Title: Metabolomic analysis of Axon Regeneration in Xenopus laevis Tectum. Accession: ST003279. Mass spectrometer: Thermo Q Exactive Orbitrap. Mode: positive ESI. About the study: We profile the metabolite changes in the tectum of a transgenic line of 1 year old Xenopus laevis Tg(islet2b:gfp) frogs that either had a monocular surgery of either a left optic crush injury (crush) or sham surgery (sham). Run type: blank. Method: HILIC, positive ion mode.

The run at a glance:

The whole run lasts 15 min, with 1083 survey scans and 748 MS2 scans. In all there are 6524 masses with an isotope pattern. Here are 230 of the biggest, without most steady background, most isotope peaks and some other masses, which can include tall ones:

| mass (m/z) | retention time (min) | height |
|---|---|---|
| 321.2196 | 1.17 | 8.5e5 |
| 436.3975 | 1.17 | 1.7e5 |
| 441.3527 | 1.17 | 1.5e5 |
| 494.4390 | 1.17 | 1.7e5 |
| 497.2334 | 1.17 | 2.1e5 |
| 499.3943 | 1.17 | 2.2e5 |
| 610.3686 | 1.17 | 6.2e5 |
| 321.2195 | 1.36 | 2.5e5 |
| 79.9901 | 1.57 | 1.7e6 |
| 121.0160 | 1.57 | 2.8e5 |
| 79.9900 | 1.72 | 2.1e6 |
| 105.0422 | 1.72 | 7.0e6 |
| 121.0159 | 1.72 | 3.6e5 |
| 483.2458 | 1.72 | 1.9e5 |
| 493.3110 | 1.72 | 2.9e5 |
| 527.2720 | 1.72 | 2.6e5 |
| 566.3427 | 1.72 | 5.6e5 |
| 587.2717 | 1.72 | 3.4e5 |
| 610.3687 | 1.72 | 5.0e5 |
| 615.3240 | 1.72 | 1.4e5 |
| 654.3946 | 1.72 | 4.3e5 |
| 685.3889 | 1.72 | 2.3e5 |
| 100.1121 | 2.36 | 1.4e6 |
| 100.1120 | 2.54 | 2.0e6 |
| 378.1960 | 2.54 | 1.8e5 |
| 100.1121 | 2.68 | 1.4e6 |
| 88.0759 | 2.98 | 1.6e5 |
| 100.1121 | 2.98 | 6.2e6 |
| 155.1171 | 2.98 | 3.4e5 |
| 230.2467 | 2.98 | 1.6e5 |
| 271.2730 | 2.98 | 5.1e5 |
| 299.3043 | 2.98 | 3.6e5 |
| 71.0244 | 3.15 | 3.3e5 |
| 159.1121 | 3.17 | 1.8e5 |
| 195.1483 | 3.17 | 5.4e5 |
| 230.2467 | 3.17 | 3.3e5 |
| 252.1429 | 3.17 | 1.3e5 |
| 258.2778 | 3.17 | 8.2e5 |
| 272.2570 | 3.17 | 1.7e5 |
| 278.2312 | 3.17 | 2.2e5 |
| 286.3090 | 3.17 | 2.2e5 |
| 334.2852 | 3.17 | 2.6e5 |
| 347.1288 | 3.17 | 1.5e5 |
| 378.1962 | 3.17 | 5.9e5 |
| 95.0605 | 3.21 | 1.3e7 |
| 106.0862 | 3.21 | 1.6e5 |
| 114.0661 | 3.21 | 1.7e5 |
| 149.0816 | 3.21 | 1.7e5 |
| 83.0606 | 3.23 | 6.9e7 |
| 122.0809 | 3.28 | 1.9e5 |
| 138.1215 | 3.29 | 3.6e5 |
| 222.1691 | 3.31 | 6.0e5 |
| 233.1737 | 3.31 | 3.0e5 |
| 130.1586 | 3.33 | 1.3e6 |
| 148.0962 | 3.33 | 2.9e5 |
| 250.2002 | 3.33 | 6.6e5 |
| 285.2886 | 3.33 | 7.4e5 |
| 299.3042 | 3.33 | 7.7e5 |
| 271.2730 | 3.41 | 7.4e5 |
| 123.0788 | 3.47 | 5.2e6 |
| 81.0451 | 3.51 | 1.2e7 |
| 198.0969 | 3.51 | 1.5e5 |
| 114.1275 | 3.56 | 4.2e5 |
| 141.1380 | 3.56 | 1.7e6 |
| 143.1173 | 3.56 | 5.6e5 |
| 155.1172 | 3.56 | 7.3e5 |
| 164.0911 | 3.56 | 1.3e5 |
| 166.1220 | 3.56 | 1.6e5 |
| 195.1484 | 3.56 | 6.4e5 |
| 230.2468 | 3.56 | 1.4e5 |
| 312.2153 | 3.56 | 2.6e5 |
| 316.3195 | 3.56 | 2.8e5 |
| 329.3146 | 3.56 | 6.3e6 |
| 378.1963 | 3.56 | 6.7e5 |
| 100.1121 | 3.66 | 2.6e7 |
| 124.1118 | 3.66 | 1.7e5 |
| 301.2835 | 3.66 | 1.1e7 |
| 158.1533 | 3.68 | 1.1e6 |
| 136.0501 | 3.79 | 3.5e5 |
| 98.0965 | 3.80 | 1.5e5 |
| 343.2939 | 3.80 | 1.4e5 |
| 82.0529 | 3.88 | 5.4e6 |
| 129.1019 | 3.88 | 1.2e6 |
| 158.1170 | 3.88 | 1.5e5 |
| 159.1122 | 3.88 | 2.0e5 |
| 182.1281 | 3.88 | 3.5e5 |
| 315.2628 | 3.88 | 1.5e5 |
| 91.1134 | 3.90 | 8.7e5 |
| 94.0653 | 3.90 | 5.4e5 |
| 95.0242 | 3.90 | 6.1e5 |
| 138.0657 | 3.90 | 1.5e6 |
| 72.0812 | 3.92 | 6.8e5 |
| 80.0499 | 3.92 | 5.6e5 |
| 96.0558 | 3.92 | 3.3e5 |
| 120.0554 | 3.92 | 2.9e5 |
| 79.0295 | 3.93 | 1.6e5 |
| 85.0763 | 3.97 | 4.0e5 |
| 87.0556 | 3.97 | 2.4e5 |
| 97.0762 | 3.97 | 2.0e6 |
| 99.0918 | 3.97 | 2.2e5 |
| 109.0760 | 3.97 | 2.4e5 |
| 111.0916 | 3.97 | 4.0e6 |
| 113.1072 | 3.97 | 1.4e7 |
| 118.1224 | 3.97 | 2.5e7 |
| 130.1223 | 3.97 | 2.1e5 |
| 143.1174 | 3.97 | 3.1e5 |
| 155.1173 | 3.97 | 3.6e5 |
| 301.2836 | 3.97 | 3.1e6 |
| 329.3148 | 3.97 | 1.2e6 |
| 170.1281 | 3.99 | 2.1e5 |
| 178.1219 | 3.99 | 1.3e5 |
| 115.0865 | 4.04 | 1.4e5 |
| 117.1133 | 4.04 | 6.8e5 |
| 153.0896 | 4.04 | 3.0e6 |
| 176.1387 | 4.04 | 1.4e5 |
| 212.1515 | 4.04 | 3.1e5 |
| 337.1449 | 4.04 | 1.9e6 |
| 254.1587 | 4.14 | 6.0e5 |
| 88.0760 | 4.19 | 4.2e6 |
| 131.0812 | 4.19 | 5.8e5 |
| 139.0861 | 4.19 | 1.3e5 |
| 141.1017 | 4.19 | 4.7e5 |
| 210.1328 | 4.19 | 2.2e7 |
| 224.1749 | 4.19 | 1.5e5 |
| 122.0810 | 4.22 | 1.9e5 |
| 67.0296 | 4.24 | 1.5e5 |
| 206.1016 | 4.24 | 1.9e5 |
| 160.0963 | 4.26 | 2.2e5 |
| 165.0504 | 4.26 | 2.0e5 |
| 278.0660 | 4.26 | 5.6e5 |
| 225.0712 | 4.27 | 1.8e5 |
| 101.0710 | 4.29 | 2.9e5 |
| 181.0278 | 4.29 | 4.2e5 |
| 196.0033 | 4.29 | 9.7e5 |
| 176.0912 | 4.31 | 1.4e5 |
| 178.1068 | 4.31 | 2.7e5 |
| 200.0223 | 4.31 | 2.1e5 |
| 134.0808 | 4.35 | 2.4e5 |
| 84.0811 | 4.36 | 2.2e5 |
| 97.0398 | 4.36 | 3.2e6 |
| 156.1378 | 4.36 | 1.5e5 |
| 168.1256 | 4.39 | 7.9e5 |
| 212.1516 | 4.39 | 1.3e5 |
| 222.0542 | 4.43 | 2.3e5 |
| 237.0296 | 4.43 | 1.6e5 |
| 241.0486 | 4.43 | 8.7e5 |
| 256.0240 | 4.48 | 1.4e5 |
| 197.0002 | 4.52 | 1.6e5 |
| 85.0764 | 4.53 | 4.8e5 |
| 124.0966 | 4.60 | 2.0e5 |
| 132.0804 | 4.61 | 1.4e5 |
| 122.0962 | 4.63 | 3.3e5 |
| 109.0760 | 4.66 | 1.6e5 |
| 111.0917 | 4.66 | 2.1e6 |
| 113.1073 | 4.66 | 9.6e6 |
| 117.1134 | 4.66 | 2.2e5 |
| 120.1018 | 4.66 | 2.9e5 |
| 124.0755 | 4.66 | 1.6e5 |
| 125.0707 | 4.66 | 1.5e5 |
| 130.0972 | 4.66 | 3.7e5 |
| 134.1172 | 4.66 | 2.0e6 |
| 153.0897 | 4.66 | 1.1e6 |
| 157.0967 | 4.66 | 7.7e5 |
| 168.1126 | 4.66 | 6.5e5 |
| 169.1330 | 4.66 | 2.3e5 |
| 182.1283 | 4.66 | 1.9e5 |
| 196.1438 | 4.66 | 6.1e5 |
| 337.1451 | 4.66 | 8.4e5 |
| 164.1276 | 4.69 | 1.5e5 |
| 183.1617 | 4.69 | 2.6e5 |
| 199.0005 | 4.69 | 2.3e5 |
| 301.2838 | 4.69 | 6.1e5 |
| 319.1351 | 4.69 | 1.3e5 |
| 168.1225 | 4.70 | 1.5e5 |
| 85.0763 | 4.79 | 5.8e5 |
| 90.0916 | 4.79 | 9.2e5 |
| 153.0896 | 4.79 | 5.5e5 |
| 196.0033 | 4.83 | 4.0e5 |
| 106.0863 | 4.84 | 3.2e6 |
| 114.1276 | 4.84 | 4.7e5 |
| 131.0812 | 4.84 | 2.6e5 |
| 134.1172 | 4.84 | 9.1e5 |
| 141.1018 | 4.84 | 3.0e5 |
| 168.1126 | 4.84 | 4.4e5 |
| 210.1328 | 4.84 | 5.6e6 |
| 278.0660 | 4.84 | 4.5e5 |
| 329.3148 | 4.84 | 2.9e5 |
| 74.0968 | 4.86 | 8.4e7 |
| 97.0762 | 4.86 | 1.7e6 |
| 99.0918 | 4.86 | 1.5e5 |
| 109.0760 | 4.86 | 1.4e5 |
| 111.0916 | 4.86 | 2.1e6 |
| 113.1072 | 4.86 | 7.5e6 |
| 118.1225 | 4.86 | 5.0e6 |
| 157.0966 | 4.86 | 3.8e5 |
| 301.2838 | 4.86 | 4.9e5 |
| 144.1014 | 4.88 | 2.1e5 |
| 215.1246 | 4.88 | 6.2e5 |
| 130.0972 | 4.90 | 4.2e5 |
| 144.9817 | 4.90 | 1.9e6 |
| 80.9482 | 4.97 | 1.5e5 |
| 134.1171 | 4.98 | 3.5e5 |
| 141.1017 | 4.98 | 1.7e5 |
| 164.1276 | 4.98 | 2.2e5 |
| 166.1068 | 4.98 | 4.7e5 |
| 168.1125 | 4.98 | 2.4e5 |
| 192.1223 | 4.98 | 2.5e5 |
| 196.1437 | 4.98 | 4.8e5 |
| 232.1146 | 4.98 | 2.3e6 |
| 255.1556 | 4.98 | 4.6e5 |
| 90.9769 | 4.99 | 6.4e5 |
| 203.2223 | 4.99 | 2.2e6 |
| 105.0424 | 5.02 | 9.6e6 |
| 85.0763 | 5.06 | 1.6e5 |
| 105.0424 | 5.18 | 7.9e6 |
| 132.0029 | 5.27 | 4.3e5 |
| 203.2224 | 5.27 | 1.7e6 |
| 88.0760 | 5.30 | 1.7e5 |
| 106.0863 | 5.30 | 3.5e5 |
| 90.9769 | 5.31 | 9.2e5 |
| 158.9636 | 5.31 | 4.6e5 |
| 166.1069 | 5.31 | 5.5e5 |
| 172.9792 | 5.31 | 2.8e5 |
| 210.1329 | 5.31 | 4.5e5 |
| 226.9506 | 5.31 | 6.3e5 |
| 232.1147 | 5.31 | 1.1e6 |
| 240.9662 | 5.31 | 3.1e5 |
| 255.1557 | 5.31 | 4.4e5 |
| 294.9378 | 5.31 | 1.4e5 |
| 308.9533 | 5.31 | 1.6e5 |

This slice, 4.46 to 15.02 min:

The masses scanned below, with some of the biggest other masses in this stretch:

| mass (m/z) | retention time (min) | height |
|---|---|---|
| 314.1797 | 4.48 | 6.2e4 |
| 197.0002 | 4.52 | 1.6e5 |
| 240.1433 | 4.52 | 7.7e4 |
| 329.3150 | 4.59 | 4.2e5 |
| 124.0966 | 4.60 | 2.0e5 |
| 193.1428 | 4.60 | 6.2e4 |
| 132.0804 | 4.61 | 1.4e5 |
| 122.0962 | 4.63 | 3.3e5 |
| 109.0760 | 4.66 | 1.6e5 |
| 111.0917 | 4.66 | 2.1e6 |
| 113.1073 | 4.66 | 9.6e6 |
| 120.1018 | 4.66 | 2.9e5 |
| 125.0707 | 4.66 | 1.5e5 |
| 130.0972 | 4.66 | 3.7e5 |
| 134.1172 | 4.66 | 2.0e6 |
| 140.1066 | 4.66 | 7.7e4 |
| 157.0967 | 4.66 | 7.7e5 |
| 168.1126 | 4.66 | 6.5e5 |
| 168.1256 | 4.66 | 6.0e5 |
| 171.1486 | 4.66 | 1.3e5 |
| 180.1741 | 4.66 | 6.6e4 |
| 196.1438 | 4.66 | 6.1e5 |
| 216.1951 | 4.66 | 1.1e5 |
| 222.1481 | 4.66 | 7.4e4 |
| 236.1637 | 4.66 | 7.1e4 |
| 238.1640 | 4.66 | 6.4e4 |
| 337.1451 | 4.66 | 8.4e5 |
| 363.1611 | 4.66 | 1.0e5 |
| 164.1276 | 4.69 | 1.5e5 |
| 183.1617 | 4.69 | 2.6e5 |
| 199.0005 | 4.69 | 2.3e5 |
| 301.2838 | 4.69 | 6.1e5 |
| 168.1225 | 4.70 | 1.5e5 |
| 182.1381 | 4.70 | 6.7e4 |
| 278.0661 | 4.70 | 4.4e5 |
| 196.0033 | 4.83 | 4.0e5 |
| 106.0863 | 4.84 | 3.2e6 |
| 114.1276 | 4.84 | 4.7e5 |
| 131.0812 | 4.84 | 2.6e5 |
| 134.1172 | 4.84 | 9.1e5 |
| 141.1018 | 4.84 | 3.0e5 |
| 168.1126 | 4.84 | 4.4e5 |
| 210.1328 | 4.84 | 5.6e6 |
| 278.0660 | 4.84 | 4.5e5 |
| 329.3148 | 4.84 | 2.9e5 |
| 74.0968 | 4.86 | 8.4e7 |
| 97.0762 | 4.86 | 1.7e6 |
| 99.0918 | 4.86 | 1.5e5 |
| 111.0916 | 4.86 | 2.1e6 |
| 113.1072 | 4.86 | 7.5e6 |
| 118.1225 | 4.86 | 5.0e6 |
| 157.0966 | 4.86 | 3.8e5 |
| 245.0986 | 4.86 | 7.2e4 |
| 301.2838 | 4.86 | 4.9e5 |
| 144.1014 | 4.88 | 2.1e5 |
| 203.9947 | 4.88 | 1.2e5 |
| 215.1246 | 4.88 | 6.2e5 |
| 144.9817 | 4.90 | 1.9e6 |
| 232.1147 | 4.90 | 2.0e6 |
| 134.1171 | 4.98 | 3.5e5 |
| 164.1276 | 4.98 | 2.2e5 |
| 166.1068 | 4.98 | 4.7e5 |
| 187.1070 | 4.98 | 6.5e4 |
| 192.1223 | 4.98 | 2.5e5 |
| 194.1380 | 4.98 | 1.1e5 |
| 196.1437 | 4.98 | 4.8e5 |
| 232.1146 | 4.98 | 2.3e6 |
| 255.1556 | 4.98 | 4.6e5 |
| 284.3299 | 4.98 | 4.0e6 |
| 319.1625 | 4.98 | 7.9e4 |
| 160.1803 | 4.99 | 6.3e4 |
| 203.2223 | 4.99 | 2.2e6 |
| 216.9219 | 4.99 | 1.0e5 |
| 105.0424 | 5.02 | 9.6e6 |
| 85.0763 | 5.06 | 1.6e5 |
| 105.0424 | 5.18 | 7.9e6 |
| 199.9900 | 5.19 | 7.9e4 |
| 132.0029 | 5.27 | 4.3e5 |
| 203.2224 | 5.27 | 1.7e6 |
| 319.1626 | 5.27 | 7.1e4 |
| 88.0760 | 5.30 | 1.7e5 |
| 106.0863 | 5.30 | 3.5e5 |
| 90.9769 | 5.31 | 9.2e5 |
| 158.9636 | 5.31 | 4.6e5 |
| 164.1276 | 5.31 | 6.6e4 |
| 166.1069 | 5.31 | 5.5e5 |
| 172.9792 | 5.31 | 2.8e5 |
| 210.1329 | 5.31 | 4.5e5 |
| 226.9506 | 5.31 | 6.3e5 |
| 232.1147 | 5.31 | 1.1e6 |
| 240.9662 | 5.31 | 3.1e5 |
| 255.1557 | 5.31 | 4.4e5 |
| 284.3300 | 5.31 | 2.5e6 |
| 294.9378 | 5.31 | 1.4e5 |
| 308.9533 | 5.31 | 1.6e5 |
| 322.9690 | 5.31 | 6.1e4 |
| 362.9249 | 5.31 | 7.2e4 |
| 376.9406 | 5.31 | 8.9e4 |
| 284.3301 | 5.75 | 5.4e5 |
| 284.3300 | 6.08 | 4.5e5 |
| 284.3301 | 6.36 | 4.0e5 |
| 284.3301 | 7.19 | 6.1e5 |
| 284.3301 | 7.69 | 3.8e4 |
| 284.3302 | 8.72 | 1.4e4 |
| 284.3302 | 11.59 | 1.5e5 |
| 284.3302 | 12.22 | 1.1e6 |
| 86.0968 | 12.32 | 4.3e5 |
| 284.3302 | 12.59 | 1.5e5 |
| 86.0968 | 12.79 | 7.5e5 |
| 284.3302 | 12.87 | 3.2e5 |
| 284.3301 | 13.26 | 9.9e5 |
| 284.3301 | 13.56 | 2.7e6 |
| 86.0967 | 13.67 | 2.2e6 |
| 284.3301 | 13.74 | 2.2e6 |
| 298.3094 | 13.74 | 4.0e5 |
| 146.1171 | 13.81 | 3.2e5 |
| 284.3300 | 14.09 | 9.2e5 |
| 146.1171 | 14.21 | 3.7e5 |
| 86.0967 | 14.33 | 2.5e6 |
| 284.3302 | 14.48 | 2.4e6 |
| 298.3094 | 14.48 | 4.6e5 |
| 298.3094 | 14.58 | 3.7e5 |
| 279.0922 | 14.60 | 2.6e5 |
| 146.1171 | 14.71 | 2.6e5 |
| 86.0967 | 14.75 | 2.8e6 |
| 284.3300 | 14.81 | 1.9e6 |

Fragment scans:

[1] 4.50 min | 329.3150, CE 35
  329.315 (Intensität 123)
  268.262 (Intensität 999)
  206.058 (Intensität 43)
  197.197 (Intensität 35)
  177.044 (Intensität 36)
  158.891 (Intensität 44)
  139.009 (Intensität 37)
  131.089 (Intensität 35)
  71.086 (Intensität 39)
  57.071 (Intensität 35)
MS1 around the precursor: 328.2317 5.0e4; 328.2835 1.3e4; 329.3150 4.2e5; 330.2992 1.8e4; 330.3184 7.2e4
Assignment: [M+H]+ of C19H40N2O2; probably N,N-dimethyl-3-(tetradecanoylamino)propan-1-amine oxide, CCCCCCCCCCCCCC(=O)NCCC[N+](C)(C)[O-] or a near isomer.

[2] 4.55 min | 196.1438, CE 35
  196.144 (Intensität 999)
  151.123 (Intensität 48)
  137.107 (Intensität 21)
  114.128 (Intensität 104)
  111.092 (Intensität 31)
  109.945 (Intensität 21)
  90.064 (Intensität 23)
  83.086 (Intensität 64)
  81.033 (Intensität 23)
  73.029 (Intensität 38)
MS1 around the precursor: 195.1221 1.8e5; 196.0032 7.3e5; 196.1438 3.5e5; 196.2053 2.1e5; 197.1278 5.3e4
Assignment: Neutral losses: CH3NO to 151.123. Ranked ion formulas (unconfirmed): C10H18N3O+, score 0.44. The spectrum may be mixed.

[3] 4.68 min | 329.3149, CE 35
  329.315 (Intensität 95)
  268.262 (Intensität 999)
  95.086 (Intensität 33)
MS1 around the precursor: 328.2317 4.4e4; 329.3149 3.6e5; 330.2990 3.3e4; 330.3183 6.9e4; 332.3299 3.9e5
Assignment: Likely formula C19H40N2O2 ([M+H]+, ion C19H41N2O2+).
Structure candidates for C19H40N2O2 [M+H]+, most likely first:
N,N-dimethyl-3-(tetradecanoylamino)propan-1-amine oxide, CCCCCCCCCCCCCC(=O)NCCC[N+](C)(C)[O-]: 41%
something else: 59%

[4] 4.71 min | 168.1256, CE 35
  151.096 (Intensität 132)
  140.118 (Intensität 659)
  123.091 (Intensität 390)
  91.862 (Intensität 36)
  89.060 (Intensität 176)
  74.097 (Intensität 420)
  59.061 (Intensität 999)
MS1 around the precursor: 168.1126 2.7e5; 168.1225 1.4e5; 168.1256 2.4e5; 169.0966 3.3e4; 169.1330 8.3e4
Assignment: Not annotated. The spectrum may be mixed.

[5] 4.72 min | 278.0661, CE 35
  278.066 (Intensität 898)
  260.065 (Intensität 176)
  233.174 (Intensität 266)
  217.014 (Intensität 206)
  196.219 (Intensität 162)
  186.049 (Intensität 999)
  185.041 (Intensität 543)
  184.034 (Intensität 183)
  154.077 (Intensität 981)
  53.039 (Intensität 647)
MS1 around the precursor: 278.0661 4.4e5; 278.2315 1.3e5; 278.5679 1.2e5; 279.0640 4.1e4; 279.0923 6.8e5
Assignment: No confident match or formula.

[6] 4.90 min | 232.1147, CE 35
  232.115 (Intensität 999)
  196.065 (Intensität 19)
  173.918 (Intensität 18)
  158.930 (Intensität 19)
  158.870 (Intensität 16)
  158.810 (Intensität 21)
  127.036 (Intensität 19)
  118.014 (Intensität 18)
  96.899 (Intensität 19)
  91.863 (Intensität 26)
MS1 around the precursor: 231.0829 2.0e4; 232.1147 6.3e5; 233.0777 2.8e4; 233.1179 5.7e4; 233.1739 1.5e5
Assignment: Composition C8H19NNaO5+; not identified further. This ion alone may not settle the call.

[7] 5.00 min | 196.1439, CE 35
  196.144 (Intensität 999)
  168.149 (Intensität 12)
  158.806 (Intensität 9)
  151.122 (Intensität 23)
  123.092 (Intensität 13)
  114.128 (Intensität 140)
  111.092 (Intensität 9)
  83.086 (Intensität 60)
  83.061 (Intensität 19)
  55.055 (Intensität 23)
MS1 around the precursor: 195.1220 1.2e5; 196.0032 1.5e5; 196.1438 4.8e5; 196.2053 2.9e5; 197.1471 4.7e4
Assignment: Tentative composition C10H18N3O+. The spectrum may be mixed.

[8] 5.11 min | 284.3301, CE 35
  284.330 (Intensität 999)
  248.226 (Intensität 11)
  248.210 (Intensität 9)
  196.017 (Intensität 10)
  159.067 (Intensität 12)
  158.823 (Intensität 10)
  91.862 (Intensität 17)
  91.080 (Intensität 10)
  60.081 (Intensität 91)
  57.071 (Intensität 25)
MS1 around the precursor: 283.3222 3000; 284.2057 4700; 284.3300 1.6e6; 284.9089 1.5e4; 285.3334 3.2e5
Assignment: Assigned ions: 60.081 C3H10N+, 57.071 C4H9+. Composition C19H42N+; not identified further. Likely class: Organonitrogen compounds.

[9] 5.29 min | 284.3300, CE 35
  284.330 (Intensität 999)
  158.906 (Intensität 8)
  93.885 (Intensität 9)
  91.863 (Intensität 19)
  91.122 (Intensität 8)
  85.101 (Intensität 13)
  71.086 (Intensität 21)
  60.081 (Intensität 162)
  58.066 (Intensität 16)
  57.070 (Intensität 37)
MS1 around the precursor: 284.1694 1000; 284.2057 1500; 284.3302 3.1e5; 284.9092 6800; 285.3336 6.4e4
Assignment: Assigned ions: 60.081 C3H10N+, 57.070 C4H9+. Likely formula C19H42N ([M]+, ion C19H42N+). Likely class: Organonitrogen compounds.
Structure candidates for C19H42N [M]+, most likely first:
cetrimonium, CCCCCCCCCCCCCCCC[N+](C)(C)C: 13%
something else: 87%

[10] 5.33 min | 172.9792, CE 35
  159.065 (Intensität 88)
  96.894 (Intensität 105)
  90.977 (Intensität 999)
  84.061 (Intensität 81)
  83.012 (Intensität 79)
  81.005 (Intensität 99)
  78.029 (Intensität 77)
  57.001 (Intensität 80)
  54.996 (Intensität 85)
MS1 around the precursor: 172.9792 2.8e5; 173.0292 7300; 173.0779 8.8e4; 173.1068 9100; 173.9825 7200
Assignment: Likely salt cluster ion: C3H4O4Na3+. This scan alone may not settle the call.

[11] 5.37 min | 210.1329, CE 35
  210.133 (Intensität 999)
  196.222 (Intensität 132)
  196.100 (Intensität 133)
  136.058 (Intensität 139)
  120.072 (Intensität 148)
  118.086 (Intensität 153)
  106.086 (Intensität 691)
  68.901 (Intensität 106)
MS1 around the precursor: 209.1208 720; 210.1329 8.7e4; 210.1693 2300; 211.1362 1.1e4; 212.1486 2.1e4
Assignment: Fragment formulas: 118.086 C5H12NO2+, 106.086 C4H12NO2+. Likely bis-tris, OCCN(CCO)C(CO)(CO)CO (C8H19NO5, [M+H]+).
Structure candidates for C8H19NO5 [M+H]+, most likely first:
bis-tris, OCCN(CCO)C(CO)(CO)CO: 75%
something else: 25%

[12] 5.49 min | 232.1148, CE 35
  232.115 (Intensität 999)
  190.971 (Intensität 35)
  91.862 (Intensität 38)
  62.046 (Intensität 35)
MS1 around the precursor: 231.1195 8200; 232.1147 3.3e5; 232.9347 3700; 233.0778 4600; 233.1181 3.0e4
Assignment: Appears at about the same time as scan 11, and together they fit one molecule, C8H19NO5, as [M+H]+ there and [M+Na]+ here. So this ion is probably C8H19NNaO5+.

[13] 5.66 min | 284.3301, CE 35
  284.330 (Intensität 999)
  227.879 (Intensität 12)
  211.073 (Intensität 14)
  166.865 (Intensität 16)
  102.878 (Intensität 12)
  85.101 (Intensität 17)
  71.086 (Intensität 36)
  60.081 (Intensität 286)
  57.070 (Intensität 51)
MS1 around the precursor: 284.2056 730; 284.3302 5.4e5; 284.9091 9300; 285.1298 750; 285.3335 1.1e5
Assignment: Assigned product ions: 85.101 C6H13+, 71.086 C5H11+, 60.081 C3H10N+, 57.070 C4H9+. Likely formula C19H42N ([M]+, ion C19H42N+). Likely class: Organonitrogen compounds.
Structure candidates for C19H42N [M]+, most likely first:
cetrimonium, CCCCCCCCCCCCCCCC[N+](C)(C)C: 14%
something else: 86%

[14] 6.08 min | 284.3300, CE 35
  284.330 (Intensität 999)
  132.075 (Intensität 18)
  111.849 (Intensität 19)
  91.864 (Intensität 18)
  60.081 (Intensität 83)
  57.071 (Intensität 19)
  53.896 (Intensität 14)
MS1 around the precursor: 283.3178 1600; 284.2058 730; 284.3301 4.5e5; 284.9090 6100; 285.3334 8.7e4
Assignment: Fragments: 60.081 C3H10N+, 57.071 C4H9+. Composition C19H42N+; not identified further. Likely class: Organonitrogen compounds.

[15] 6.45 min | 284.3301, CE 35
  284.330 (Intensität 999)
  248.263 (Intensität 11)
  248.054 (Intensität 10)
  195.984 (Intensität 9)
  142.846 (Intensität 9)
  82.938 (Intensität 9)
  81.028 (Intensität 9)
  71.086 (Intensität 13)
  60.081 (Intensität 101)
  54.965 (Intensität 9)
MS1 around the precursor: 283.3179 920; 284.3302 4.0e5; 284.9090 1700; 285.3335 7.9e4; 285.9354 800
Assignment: Assigned product ions: 71.086 C5H11+, 60.081 C3H10N+. Composition C19H42N+; not identified further.

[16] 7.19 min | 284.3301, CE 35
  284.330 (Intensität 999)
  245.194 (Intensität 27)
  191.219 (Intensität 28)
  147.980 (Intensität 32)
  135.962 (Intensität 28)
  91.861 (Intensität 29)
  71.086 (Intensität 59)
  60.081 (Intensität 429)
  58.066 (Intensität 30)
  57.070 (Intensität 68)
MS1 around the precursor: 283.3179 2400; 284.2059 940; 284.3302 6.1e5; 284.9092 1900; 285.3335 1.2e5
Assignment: Composition C19H42N+; not identified further. This scan alone may not settle the call.

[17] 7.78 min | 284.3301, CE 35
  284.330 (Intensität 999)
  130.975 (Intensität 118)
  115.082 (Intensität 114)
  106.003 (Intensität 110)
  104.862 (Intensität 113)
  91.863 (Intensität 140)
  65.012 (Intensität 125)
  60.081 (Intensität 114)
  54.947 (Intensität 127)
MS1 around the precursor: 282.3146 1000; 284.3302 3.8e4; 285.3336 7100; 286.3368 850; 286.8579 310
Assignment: Tentative composition C19H42N+.

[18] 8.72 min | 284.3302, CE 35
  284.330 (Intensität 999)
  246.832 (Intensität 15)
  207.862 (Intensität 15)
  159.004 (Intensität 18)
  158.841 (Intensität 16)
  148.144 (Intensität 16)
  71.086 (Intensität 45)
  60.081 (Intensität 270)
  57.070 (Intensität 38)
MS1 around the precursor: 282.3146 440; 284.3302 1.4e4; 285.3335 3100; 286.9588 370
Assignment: Likely formula C19H42N ([M]+, ion C19H42N+). Likely class: Organonitrogen compounds.

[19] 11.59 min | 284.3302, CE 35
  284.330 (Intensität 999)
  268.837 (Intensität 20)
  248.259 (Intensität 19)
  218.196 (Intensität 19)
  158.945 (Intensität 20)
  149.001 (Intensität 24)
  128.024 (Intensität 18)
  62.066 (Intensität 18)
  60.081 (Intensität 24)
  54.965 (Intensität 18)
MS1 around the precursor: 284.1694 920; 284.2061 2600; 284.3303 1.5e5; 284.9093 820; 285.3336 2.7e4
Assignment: Tentative composition C19H42N+.

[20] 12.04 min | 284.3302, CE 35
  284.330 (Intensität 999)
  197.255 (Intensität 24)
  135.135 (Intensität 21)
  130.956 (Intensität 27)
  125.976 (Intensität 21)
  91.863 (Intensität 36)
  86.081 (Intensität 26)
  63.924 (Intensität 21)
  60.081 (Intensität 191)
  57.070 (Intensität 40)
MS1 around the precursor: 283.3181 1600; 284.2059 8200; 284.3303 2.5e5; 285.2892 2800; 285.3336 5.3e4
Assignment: Assigned product ions: 60.081 C3H10N+, 57.070 C4H9+. Composition C19H42N+; not identified further.

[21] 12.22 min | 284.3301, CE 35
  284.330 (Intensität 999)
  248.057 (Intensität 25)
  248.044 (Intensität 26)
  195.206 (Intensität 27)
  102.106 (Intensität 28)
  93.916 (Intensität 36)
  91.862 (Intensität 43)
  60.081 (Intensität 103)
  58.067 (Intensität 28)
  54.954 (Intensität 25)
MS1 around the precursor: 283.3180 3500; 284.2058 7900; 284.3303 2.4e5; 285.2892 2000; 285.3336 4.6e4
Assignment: Composition C19H42N+; not identified further.

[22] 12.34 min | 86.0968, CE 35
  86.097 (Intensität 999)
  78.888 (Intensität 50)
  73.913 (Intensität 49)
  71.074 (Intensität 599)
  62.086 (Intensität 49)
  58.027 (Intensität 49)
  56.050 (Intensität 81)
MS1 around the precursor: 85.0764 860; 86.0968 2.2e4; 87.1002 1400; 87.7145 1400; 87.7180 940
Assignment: Tentative composition C5H12N+.
Structure candidates, most likely first:
n,n,n-trimethylethenaminium, C=C[N+](C)(C)C as [M]+: 17%
diethyl(methanidylidene)azanium, [CH-]=[N+](CC)CC as [M+H]+: 7%
N-ethenyl-N-methylethanamine, C=CN(C)CC as [M+H]+: 3%
something else: 73%

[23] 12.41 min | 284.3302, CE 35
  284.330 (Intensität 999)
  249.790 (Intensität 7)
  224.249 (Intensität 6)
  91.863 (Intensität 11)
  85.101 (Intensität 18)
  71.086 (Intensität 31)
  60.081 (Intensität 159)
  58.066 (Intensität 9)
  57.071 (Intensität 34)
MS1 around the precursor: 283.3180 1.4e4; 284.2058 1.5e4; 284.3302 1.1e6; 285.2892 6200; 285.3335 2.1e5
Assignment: Assigned product ions: 85.101 C6H13+, 71.086 C5H11+, 60.081 C3H10N+, 58.066 C3H8N+, 57.071 C4H9+. Likely formula C19H42N ([M]+, ion C19H42N+).

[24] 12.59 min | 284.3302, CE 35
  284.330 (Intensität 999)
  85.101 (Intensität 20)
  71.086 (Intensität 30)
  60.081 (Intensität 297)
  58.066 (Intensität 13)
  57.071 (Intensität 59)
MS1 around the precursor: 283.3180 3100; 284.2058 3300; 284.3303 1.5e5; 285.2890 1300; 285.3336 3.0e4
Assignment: Peaks explained: 60.081 C3H10N+, 57.071 C4H9+. Likely formula C19H42N ([M]+, ion C19H42N+).

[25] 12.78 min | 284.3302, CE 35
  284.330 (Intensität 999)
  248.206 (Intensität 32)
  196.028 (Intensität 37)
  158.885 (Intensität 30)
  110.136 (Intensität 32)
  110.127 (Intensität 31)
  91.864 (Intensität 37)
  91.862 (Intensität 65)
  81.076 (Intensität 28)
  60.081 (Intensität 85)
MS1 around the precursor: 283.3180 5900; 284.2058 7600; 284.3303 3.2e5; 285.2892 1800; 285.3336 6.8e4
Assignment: Tentative composition C19H42N+.

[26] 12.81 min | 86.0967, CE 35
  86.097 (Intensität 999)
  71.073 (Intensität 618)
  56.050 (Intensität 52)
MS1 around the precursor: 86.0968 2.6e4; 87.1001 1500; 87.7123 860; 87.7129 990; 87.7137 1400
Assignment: Tentative composition C5H12N+.
Structure candidates, most likely first:
n,n,n-trimethylethenaminium, C=C[N+](C)(C)C as [M]+: 17%
diethyl(methanidylidene)azanium, [CH-]=[N+](CC)CC as [M+H]+: 7%
N-ethenyl-N-methylethanamine, C=CN(C)CC as [M+H]+: 3%
something else: 73%

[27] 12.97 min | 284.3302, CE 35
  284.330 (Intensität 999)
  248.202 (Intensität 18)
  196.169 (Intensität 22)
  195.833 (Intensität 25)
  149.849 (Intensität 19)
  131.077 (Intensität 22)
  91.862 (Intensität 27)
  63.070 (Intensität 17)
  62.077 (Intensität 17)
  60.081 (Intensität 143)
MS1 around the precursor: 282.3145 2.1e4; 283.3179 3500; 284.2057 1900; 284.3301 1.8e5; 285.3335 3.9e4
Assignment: Tentatively cetrimonium, CCCCCCCCCCCCCCCC[N+](C)(C)C or a related isomer (C19H42N, [M]+).

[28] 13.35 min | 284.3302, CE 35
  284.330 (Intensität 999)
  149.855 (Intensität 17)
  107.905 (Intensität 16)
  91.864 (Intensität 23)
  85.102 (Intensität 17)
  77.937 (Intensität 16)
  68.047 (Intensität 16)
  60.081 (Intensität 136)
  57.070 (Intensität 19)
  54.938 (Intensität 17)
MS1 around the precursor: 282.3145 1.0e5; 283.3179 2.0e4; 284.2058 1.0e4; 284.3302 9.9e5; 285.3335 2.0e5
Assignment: Fragment formulas: 85.102 C6H13+, 60.081 C3H10N+, 57.070 C4H9+. Composition C19H42N+; not identified further.

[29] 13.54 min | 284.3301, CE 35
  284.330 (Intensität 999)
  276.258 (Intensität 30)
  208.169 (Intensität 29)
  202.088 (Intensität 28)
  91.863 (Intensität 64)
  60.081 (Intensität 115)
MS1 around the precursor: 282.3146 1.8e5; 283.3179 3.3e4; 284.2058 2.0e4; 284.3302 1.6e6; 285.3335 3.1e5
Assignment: Composition C19H42N+; not identified further.

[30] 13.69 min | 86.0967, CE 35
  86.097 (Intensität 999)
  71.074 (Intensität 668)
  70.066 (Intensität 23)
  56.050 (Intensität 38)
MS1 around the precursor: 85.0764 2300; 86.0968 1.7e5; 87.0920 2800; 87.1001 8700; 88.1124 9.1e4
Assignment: Tentative composition C5H12N+.
Structure candidates, most likely first:
n,n,n-trimethylethenaminium, C=C[N+](C)(C)C as [M]+: 17%
diethyl(methanidylidene)azanium, [CH-]=[N+](CC)CC as [M+H]+: 7%
N-ethenyl-N-methylethanamine, C=CN(C)CC as [M+H]+: 3%
something else: 73%

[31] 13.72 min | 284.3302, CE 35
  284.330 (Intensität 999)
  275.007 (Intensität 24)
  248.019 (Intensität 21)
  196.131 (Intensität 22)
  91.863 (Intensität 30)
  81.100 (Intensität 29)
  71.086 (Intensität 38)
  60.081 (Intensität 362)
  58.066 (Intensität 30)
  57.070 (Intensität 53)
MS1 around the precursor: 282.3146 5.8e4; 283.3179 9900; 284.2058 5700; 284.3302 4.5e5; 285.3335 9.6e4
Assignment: Composition C19H42N+; not identified further. This scan alone may not settle the call.

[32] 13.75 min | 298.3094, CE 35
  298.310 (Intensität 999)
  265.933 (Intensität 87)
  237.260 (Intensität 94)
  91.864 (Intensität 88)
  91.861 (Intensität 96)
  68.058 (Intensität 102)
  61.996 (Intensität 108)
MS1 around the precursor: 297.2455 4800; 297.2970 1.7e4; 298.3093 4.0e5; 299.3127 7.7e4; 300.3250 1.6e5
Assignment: Tentative composition C19H40NO+.

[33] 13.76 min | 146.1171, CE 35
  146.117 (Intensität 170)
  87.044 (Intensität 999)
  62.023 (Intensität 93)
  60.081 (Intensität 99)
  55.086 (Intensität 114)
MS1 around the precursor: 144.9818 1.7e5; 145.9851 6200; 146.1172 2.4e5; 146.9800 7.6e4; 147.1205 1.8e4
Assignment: Peaks explained: 87.044 C4H7O2+, 62.023 CH4NO2+, 60.081 C3H10N+. Composition C7H16NO2+; not identified further.

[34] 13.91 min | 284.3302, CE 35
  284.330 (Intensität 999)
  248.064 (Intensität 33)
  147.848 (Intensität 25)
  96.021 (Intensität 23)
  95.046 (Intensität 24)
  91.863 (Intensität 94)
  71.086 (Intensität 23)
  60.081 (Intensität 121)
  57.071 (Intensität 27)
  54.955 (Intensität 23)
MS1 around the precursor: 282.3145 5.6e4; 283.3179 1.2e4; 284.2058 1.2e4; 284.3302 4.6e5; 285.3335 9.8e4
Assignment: Assigned ions: 71.086 C5H11+, 60.081 C3H10N+, 57.071 C4H9+. Composition C19H42N+; not identified further.

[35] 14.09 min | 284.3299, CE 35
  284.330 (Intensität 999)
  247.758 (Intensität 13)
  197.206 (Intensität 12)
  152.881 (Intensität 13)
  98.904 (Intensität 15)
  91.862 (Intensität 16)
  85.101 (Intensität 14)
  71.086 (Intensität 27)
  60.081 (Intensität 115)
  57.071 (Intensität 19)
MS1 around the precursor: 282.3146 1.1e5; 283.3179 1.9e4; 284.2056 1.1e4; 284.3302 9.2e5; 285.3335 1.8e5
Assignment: Peaks explained: 85.101 C6H13+, 71.086 C5H11+, 60.081 C3H10N+, 57.071 C4H9+. Composition C19H42N+; not identified further.

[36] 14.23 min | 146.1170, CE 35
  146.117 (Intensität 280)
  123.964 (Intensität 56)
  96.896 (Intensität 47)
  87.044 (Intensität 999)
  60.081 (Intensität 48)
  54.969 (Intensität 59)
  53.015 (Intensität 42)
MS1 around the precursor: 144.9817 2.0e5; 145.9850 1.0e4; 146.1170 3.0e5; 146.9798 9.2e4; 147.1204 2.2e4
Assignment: Neutral losses: C3H9N to 87.044. Fragment formulas: 87.044 C4H7O2+, 60.081 C3H10N+. Tentatively Acetylcholine, CC(=O)OCC[N+](C)(C)C or a related isomer (C7H16NO2, [M]+).
Structure candidates for C7H16NO2 [M]+, most likely first:
Acetylcholine, CC(=O)OCC[N+](C)(C)C: 35%
Deoxycarnitine, C[N+](C)(C)CCCC(=O)O: 5%
something else: 60%

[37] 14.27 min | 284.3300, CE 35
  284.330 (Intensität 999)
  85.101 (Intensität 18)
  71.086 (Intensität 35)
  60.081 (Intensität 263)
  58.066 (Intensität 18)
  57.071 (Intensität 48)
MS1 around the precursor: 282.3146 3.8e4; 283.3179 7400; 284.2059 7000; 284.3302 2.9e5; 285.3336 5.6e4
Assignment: Fragment formulas: 71.086 C5H11+, 60.081 C3H10N+, 57.071 C4H9+. Likely formula C19H42N ([M]+, ion C19H42N+). Likely class: Organonitrogen compounds.

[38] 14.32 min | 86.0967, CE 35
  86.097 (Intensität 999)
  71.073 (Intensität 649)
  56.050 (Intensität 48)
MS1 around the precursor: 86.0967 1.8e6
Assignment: Tentative composition C5H12N+.
Structure candidates, most likely first:
n,n,n-trimethylethenaminium, C=C[N+](C)(C)C as [M]+: 17%
diethyl(methanidylidene)azanium, [CH-]=[N+](CC)CC as [M+H]+: 7%
N-ethenyl-N-methylethanamine, C=CN(C)CC as [M+H]+: 3%
something else: 73%

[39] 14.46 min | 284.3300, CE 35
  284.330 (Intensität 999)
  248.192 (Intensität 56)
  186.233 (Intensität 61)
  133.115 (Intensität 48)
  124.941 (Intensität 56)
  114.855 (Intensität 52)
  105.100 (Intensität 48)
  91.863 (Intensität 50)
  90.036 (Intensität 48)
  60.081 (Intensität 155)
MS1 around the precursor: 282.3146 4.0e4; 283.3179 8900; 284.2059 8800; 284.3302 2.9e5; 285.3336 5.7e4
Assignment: Composition C19H42N+; not identified further.

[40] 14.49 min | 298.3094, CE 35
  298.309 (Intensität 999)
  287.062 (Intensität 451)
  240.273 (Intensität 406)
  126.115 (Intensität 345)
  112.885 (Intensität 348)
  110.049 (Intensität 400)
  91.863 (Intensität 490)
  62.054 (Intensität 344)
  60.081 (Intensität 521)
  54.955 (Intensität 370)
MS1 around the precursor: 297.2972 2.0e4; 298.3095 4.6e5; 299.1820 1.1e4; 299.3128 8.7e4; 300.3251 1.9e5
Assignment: Composition C19H40NO+; not identified further. Some main peaks are unassigned, so the spectrum may be mixed.

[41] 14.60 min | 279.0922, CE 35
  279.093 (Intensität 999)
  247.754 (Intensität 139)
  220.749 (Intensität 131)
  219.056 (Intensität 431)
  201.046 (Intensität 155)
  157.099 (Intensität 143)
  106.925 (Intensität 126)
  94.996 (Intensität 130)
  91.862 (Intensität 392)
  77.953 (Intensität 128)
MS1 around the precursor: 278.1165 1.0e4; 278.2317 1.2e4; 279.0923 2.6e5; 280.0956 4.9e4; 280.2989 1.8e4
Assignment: Neutral losses: C6H6 to 201.046. Tentative composition C18H16OP+. Some main peaks are unassigned, so the spectrum may be mixed.

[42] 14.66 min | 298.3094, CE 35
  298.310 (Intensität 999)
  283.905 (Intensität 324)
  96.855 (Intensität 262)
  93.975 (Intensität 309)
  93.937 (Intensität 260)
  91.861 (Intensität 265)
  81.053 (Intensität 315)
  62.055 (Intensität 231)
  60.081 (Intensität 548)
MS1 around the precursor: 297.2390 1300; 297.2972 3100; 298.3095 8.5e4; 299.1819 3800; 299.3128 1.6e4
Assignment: Tentative composition C19H40NO+. Some main peaks are unassigned, so the spectrum may be mixed.

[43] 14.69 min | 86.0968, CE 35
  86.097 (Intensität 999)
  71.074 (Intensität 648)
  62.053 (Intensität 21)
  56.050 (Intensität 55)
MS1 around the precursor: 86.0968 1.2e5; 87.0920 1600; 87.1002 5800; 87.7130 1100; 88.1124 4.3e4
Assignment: Tentative composition C5H12N+.
Structure candidates, most likely first:
n,n,n-trimethylethenaminium, C=C[N+](C)(C)C as [M]+: 17%
diethyl(methanidylidene)azanium, [CH-]=[N+](CC)CC as [M+H]+: 7%
N-ethenyl-N-methylethanamine, C=CN(C)CC as [M+H]+: 3%
something else: 73%

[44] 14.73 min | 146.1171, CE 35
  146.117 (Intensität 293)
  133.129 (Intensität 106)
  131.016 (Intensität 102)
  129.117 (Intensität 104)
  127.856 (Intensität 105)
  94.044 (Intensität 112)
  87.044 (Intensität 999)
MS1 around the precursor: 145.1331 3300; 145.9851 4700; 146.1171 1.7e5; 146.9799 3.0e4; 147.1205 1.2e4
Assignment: Composition C7H16NO2+; not identified further.

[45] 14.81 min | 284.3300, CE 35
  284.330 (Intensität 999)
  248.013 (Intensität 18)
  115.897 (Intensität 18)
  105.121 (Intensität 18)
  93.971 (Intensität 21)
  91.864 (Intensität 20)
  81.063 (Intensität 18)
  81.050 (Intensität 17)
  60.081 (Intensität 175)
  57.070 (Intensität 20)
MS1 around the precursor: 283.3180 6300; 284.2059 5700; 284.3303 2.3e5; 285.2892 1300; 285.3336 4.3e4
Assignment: Composition C19H42N+; not identified further.

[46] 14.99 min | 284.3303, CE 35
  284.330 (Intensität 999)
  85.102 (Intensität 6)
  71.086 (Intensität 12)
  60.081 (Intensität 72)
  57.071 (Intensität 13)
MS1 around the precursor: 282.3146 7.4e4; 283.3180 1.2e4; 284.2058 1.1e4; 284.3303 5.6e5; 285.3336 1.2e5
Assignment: Fragments: 85.102 C6H13+, 71.086 C5H11+, 60.081 C3H10N+, 57.071 C4H9+. Likely formula C19H42N ([M]+, ion C19H42N+). Likely class: Organonitrogen compounds.

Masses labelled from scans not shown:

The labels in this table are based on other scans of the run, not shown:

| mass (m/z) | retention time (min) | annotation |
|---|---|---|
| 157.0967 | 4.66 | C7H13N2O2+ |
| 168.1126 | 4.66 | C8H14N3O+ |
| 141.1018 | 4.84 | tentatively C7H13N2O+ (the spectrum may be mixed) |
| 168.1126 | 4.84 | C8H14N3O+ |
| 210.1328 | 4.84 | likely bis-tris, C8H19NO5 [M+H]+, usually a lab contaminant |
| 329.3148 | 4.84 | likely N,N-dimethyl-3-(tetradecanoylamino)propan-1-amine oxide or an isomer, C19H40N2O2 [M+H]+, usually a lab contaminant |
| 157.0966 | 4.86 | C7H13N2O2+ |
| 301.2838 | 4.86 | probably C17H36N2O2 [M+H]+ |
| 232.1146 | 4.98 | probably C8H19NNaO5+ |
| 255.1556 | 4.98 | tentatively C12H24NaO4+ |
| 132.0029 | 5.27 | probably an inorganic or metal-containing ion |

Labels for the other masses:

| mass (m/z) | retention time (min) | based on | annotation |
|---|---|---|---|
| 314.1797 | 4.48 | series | likely a PEG-type polymer or detergent, in a series 44.026 Da apart in neutral mass |
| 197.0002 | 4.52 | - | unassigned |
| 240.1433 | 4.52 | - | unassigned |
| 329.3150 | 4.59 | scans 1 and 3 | likely N,N-dimethyl-3-(tetradecanoylamino)propan-1-amine oxide or an isomer, C19H40N2O2 [M+H]+, usually a lab contaminant |
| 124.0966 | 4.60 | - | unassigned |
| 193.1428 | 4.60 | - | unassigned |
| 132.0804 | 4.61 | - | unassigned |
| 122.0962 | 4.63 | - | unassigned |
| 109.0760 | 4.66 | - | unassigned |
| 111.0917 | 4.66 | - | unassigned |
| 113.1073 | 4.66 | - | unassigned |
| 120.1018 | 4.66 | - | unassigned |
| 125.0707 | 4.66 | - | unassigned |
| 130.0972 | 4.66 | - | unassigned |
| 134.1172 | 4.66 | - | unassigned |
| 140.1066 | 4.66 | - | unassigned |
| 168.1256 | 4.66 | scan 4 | unassigned |
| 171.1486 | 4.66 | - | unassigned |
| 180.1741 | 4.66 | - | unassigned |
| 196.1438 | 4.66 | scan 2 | unassigned |
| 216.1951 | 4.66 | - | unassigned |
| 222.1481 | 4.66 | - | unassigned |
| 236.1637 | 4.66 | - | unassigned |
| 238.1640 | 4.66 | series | likely a PEG-type polymer or detergent, in a series 44.026 Da apart in neutral mass |
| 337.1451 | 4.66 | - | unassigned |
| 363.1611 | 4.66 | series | likely a PEG-type polymer or detergent, in a series 44.026 Da apart in neutral mass |
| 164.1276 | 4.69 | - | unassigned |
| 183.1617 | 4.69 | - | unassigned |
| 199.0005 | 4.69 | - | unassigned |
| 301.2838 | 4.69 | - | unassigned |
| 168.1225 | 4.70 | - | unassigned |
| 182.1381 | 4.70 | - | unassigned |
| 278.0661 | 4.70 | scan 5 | unassigned |
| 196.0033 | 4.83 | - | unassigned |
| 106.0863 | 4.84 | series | likely a PEG-type polymer or detergent, in a series 44.026 Da apart in neutral mass |
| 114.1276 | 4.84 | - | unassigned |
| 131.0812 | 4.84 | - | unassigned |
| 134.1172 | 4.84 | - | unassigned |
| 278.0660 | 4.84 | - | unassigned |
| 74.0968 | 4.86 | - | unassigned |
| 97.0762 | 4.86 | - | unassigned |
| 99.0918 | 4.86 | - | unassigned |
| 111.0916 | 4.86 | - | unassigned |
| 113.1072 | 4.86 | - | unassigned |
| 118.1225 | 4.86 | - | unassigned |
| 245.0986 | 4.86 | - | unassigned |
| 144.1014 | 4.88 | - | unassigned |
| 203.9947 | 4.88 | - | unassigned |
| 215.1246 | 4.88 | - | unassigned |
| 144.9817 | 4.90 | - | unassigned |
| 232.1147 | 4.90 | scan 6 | probably C8H19NNaO5+ |
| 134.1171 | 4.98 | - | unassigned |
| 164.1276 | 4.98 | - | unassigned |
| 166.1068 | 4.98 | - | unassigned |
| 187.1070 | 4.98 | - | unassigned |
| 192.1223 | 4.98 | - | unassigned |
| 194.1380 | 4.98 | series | likely a PEG-type polymer or detergent, in a series 44.026 Da apart in neutral mass |
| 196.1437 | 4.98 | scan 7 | tentatively C10H18N3O+ (the spectrum may be mixed) |
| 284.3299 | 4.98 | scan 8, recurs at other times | C19H42N+ (perhaps background, or a peak's tail) |
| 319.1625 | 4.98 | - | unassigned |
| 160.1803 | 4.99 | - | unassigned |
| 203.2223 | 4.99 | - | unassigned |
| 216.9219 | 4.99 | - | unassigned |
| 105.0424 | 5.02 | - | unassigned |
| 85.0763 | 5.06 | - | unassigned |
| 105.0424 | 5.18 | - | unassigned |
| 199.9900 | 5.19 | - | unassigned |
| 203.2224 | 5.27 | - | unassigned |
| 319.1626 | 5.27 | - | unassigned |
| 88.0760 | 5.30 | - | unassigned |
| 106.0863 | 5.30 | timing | probably an in-source fragment of the molecule that gives 210.1329 (likely bis-tris), usually a lab contaminant |
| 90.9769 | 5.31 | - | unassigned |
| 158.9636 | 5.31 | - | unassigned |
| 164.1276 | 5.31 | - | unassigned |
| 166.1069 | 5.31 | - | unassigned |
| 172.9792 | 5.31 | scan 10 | probably a salt cluster ion |
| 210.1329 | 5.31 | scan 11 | likely bis-tris, C8H19NO5 [M+H]+, usually a lab contaminant |
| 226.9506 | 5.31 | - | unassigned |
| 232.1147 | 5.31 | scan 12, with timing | probably [M+Na]+ of the molecule that gives 210.1329 (likely bis-tris), usually a lab contaminant |
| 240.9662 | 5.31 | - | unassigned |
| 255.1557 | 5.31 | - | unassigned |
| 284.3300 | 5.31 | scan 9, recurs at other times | probably C19H42N [M]+ (perhaps background, or a peak's tail) |
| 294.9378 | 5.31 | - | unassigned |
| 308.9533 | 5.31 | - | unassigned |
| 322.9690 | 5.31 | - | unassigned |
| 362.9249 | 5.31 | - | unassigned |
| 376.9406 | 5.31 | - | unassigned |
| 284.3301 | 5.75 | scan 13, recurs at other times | probably C19H42N [M]+ (perhaps background, or a peak's tail) |
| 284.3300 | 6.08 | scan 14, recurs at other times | C19H42N+ (perhaps background, or a peak's tail) |
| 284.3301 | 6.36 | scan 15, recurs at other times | C19H42N+ (perhaps background, or a peak's tail) |
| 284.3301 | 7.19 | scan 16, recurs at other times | probably C19H42N+ (perhaps background, or a peak's tail) |
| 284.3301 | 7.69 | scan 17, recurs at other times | tentatively C19H42N+ (perhaps background, or a peak's tail) |
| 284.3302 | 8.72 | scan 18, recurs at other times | probably C19H42N [M]+ (perhaps background, or a peak's tail) |
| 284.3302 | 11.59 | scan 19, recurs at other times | tentatively C19H42N+ (perhaps background, or a peak's tail) |
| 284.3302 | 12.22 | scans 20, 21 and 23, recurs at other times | probably C19H42N [M]+ (perhaps background, or a peak's tail) |
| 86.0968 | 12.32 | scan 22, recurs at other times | tentatively C5H12N+ (perhaps background, or a peak's tail) |
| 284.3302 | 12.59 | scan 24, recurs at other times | probably C19H42N [M]+ (perhaps background, or a peak's tail) |
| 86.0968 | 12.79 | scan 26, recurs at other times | tentatively C5H12N+ (perhaps background, or a peak's tail) |
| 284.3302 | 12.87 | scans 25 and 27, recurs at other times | tentatively cetrimonium or an isomer, C19H42N [M]+, usually a lab contaminant (perhaps background, or a peak's tail) |
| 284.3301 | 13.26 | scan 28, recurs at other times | C19H42N+ (perhaps background, or a peak's tail) |
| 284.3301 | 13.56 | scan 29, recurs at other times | probably C19H42N+ (perhaps background, or a peak's tail) |
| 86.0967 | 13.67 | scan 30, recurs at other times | tentatively C5H12N+ (perhaps background, or a peak's tail) |
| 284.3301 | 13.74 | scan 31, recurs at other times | probably C19H42N+ (perhaps background, or a peak's tail) |
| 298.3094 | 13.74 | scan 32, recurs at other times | tentatively C19H40NO+ (perhaps background, or a peak's tail) |
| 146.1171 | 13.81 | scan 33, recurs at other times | C7H16NO2+ (perhaps background, or a peak's tail) |
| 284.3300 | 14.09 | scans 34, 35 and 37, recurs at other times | probably C19H42N [M]+ (perhaps background, or a peak's tail) |
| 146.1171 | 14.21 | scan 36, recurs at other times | tentatively Acetylcholine or an isomer, C7H16NO2 [M]+ (perhaps background, or a peak's tail) |
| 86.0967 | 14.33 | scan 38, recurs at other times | tentatively C5H12N+ (perhaps background, or a peak's tail) |
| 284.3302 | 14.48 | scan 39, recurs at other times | probably C19H42N+ (perhaps background, or a peak's tail) |
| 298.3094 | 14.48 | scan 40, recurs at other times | probably C19H40NO+ (the spectrum may be mixed) (perhaps background, or a peak's tail) |
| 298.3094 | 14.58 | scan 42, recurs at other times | tentatively C19H40NO+ (the spectrum may be mixed) (perhaps background, or a peak's tail) |
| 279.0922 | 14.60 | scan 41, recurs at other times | tentatively C18H16OP+ (the spectrum may be mixed) (perhaps background, or a peak's tail) |
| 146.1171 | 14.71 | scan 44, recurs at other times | C7H16NO2+ (perhaps background, or a peak's tail) |
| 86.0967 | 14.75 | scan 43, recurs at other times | tentatively C5H12N+ (perhaps background, or a peak's tail) |
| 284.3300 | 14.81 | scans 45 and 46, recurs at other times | probably C19H42N [M]+ (perhaps background, or a peak's tail) |

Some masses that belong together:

- At 5.31 min, 3 masses probably come from one molecule, likely bis-tris (C8H19NO5), usually a lab contaminant: 210.1329 [M+H]+, 232.1147 [M+Na]+ and 106.0863 fragment.